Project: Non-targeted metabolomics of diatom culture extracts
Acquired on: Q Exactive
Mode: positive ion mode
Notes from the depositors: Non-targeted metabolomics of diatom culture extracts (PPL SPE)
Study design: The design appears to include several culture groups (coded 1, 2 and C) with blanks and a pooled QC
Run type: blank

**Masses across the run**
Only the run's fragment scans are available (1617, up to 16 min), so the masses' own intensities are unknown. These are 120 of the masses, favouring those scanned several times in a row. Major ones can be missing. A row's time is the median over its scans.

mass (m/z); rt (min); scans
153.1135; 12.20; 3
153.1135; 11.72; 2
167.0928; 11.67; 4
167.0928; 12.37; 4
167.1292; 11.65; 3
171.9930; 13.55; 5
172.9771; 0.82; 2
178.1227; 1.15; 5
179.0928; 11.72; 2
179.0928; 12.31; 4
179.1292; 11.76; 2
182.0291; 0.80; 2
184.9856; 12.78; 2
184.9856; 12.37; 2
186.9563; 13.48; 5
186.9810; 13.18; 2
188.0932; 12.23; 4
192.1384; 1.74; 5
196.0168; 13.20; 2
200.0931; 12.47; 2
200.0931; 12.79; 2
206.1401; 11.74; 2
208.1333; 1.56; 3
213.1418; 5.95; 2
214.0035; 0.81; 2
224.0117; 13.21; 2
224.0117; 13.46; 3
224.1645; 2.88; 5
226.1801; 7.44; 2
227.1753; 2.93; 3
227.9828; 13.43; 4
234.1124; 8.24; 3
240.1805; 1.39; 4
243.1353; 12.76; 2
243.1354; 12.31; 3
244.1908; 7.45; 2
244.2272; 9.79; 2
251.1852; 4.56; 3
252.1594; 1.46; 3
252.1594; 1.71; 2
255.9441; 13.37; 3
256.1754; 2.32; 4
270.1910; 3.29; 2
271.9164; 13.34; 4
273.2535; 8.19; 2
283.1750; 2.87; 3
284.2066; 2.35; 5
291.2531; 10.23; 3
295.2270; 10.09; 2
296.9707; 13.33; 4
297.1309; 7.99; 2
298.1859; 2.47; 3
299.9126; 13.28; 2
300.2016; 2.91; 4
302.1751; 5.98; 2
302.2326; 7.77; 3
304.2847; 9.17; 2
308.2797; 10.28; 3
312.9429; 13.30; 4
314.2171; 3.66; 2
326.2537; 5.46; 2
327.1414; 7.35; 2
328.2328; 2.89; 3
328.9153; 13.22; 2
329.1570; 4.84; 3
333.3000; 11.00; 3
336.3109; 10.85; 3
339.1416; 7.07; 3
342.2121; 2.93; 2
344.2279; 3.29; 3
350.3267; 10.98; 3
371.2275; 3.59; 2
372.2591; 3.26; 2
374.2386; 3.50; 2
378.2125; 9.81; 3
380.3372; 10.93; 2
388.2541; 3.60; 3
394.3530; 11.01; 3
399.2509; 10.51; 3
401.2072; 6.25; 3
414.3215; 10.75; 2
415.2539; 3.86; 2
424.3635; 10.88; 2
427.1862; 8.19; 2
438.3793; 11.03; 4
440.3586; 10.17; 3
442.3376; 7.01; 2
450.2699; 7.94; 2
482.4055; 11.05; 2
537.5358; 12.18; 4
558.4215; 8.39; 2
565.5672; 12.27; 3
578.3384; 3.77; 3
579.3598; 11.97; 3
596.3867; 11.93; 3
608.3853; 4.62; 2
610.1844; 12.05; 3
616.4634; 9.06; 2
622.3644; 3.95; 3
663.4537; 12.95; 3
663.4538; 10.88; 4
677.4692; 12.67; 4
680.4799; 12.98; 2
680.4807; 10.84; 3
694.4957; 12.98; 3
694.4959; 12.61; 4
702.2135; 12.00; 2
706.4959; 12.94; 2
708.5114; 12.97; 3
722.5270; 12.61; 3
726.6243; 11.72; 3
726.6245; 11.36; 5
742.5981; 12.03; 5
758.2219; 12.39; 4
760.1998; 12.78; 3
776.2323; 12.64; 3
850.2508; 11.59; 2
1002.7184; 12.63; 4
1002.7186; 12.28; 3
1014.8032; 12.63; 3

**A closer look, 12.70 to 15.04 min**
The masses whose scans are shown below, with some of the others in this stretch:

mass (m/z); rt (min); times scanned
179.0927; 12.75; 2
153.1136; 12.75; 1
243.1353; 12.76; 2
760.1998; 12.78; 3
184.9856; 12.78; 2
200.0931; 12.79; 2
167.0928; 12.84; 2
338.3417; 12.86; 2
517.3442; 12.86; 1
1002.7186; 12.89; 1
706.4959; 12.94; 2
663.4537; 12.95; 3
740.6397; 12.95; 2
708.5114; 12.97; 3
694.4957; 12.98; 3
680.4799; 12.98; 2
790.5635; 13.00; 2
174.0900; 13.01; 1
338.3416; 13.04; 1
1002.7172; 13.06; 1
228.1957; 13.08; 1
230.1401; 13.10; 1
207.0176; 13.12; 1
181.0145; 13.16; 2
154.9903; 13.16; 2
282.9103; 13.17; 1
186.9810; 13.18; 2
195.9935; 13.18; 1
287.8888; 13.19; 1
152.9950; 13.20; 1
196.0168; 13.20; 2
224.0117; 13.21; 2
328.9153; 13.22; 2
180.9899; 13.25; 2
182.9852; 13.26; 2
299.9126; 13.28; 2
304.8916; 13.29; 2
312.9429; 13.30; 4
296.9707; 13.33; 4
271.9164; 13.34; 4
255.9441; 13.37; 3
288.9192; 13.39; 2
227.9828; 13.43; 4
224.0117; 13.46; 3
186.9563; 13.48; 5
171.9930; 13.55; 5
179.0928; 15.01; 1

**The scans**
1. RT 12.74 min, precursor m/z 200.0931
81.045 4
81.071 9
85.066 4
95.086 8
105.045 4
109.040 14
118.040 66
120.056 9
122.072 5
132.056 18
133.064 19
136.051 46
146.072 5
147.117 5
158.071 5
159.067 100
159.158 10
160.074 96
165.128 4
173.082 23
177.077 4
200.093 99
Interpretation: Ion formula C10H10N5+; adduct and structure open. Confidence 0.93.
Assigned peaks:
  105.045 = C6H5N2+ loss of C4H5N3
  118.040 = C6H4N3+ loss of C4H6N2
  120.056 = C6H6N3+ loss of C4H4N2
  122.072 = C6H8N3+ loss of C4H2N2
  132.056 = C7H6N3+ loss of C3H4N2
  133.064 = C7H7N3+•
  146.072 = C8H8N3+ loss of C2H2N2
  159.067 = C8H7N4+ loss of C2H3N
  160.074 = C8H8N4+•
  173.082 = C9H9N4+ loss of HCN
  200.093 = precursor

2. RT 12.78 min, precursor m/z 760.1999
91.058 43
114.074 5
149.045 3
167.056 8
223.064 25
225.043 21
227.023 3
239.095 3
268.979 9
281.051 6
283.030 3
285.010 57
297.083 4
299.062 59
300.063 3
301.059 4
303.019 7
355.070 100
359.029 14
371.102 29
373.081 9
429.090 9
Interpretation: Likely siloxane background ion. Confidence 0.95.

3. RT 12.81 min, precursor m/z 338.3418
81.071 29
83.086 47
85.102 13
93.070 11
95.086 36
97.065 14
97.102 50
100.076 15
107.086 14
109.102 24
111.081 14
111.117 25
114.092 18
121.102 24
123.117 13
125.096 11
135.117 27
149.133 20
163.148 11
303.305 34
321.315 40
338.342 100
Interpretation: C22H44NO+; most likely C22H43NO as [M+H]+. No structure assigned. Confidence 0.98. Class: Fatty Acyls.
Assigned peaks:
  81.071 = C6H9+
  83.086 = C6H11+
  85.102 = C6H13+
  93.070 = C7H9+
  95.086 = C7H11+
  97.065 = C6H9O+
  97.102 = C7H13+
  100.076 = C5H10NO+
  107.086 = C8H11+
  109.102 = C8H13+
  111.081 = C7H11O+
  111.117 = C8H15+
  114.092 = C6H12NO+
  121.102 = C9H13+
  123.117 = C9H15+
  125.096 = C8H13O+
  135.117 = C10H15+
  149.133 = C11H17+
  163.148 = C12H19+
  338.342 = precursor

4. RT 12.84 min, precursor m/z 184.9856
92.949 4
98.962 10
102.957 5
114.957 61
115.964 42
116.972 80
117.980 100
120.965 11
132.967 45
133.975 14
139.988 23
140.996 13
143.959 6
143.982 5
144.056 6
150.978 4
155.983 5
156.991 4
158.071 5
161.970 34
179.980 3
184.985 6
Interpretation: Likely inorganic or metal-containing ion. Confidence 0.80.

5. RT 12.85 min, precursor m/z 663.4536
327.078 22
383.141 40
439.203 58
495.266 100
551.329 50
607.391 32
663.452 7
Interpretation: Ion formula C42H64O4P+; adduct and structure open.

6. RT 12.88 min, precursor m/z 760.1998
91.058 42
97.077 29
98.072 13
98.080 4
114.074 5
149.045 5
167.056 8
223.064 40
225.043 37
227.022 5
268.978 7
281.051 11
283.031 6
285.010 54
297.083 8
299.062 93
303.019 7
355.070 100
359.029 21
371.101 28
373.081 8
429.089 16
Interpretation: By mass alone: 149.045 C5H9O5+, 98.072 C4H8N3+, 97.077 C5H9N2+.

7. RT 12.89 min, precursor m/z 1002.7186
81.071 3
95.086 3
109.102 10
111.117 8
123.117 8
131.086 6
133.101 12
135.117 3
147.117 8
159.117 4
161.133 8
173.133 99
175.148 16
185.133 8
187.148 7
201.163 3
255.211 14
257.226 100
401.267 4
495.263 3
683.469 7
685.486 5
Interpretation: Best ion formula, uncertain: C65H96NO7+. Confidence 0.56.
Assigned peaks:
  109.102 = C8H13+
  111.117 = C8H15+
  123.117 = C9H15+
  131.086 = C10H11+
  133.101 = C10H13+
  147.117 = C11H15+
  161.133 = C12H17+
  173.133 = C13H17+
  175.148 = C13H19+
  185.133 = C14H17+
  187.148 = C14H19+
  255.211 = C19H27+
  257.226 = C19H29+
  683.469 = C45H63O5+
  685.486 = C45H65O5+

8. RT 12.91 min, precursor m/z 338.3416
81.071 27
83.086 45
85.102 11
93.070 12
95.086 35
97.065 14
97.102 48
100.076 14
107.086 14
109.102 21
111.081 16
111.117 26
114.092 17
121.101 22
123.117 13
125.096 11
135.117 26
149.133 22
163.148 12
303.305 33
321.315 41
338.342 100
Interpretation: C22H44NO+; most likely C22H43NO as [M+H]+. No structure assigned. Confidence 0.98. Class: Fatty Acyls.
Assigned peaks:
  81.071 = C6H9+
  83.086 = C6H11+
  85.102 = C6H13+
  93.070 = C7H9+
  95.086 = C7H11+
  97.065 = C6H9O+
  97.102 = C7H13+
  100.076 = C5H10NO+
  107.086 = C8H11+
  109.102 = C8H13+
  111.081 = C7H11O+
  111.117 = C8H15+
  114.092 = C6H12NO+
  121.101 = C9H13+
  123.117 = C9H15+
  125.096 = C8H13O+
  135.117 = C10H15+
  149.133 = C11H17+
  163.148 = C12H19+
  338.342 = precursor

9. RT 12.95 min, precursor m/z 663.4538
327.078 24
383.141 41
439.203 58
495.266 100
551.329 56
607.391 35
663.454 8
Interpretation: Ion formula C42H64O4P+; adduct and structure open.

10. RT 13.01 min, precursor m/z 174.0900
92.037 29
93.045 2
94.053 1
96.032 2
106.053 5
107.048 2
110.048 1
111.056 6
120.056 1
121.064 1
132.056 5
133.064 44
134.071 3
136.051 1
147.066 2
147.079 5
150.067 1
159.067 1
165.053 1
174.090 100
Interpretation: Mass differences fit HCN to 147.079. By mass alone: 134.071 C7H8N3+, 132.056 C7H6N3+.

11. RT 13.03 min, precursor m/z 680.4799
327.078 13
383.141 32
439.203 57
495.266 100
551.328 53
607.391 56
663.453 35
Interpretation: Ion formula C42H67NO4P+; adduct and structure open.

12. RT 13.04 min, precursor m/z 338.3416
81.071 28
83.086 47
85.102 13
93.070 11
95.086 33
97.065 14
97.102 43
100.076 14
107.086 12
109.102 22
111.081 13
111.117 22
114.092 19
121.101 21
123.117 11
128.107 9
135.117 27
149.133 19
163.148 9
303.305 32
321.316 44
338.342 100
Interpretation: C22H44NO+; most likely C22H43NO as [M+H]+. No structure assigned. Confidence 0.98. Class: Fatty Acyls.
Assigned peaks:
  81.071 = C6H9+
  83.086 = C6H11+
  85.102 = C6H13+
  93.070 = C7H9+
  95.086 = C7H11+
  97.065 = C6H9O+
  97.102 = C7H13+
  100.076 = C5H10NO+
  107.086 = C8H11+
  109.102 = C8H13+
  111.081 = C7H11O+
  111.117 = C8H15+
  114.092 = C6H12NO+
  121.101 = C9H13+
  123.117 = C9H15+
  128.107 = C7H14NO+
  135.117 = C10H15+
  149.133 = C11H17+
  163.148 = C12H19+
  321.316 = C22H41O+ loss of NH3
  338.342 = precursor

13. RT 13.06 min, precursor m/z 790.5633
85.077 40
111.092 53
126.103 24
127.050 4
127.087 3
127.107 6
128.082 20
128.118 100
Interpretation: By mass alone: 128.118 C6H14N3+, 128.082 C5H10N3O+, 126.103 C6H12N3+, 111.092 C6H11N2+, 85.077 C4H9N2+.

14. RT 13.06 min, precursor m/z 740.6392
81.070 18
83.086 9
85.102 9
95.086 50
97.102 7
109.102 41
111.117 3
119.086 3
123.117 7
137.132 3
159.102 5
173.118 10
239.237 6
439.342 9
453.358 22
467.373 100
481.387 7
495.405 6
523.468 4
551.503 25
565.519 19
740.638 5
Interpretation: Best ion formula, uncertain: C44H86NO7+.
Assigned peaks:
  81.070 = C6H9+
  83.086 = C6H11+
  85.102 = C6H13+
  95.086 = C7H11+
  97.102 = C7H13+
  109.102 = C8H13+
  123.117 = C9H15+
  159.102 = C8H15O3+
  173.118 = C9H17O3+
  239.237 = C16H31O+
  439.342 = C26H47O5+
  453.358 = C27H49O5+
  467.373 = C28H51O5+
  495.405 = C30H55O5+
  740.638 = precursor

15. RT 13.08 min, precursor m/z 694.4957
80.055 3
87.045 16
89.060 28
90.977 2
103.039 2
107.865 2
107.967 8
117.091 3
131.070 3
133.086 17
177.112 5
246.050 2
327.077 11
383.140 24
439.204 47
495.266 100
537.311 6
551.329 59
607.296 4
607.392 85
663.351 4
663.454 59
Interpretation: By mass alone: 133.086 C6H13O3+, 89.060 C4H9O2+, 87.045 C4H7O2+. Often a marker: 133.086 (polyethylene glycol unit), 89.060 (polyethylene glycol unit); isomers are possible.

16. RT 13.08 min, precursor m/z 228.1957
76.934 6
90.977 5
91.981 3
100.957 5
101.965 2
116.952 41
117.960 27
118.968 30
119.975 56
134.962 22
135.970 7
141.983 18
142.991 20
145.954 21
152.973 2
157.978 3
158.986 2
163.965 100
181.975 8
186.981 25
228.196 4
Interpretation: Best ion formula, uncertain: C13H26NO2+. Much of the strong signal is not assigned to this ion.

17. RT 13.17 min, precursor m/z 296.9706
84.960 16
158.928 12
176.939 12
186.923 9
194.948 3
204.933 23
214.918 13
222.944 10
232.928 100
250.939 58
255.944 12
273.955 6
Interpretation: Likely inorganic or metal-containing ion. Confidence 0.80.

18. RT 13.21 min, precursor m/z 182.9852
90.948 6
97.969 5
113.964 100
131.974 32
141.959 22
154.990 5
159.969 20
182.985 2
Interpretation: Likely inorganic or metal-containing ion. Confidence 0.80.

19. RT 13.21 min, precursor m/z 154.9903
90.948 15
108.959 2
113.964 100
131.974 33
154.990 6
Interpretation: Likely inorganic or metal-containing ion. Confidence 0.80.

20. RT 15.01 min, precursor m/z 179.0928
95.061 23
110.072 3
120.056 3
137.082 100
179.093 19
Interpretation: Ion formula C8H11N4O+; adduct and structure open. Confidence 1.00.
Assigned peaks:
  95.061 = C5H7N2+ loss of C3H4N2O
  137.082 = C6H9N4+ loss of C2H2O
  179.093 = precursor

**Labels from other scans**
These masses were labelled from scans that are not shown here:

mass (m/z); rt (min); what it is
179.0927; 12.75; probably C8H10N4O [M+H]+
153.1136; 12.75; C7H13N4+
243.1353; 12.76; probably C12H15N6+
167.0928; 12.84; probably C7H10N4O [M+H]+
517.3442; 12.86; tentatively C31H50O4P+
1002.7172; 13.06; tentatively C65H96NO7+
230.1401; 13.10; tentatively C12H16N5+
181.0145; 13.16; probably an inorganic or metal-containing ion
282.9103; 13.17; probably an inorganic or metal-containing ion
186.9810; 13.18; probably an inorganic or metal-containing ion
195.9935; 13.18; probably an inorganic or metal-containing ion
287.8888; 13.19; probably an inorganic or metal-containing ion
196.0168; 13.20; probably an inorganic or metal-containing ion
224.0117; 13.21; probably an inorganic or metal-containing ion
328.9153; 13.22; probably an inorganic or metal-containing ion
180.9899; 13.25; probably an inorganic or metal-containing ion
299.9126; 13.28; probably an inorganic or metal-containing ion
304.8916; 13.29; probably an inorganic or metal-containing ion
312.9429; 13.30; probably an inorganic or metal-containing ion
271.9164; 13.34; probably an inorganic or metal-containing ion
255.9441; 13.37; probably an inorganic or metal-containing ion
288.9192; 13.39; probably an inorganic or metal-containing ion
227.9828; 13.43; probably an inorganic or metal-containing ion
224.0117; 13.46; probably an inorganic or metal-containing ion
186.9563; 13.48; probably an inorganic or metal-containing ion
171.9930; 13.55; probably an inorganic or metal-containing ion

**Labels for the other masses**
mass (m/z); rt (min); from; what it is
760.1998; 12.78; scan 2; probably a siloxane background ion
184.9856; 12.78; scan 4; probably an inorganic or metal-containing ion
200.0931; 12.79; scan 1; C10H10N5+
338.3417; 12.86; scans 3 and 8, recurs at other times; probably C22H43NO [M+H]+ (perhaps background, or a peak's tail)
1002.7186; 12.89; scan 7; tentatively C65H96NO7+
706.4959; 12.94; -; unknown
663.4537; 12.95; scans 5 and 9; probably C42H64O4P+
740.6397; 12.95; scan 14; tentatively C44H86NO7+
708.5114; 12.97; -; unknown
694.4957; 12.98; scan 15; unknown
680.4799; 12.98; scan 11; probably C42H67NO4P+
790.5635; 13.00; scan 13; unknown
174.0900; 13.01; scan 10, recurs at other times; unknown (perhaps background, or a peak's tail)
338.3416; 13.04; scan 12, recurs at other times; probably C22H43NO [M+H]+ (perhaps background, or a peak's tail)
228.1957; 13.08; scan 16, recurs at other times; tentatively C13H26NO2+ (the spectrum may be mixed) (perhaps background, or a peak's tail)
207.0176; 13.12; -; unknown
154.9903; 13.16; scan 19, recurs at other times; probably an inorganic or metal-containing ion (perhaps background, or a peak's tail)
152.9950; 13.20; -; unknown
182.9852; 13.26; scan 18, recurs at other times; probably an inorganic or metal-containing ion (perhaps background, or a peak's tail)
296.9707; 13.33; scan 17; probably an inorganic or metal-containing ion
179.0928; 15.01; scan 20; C8H11N4O+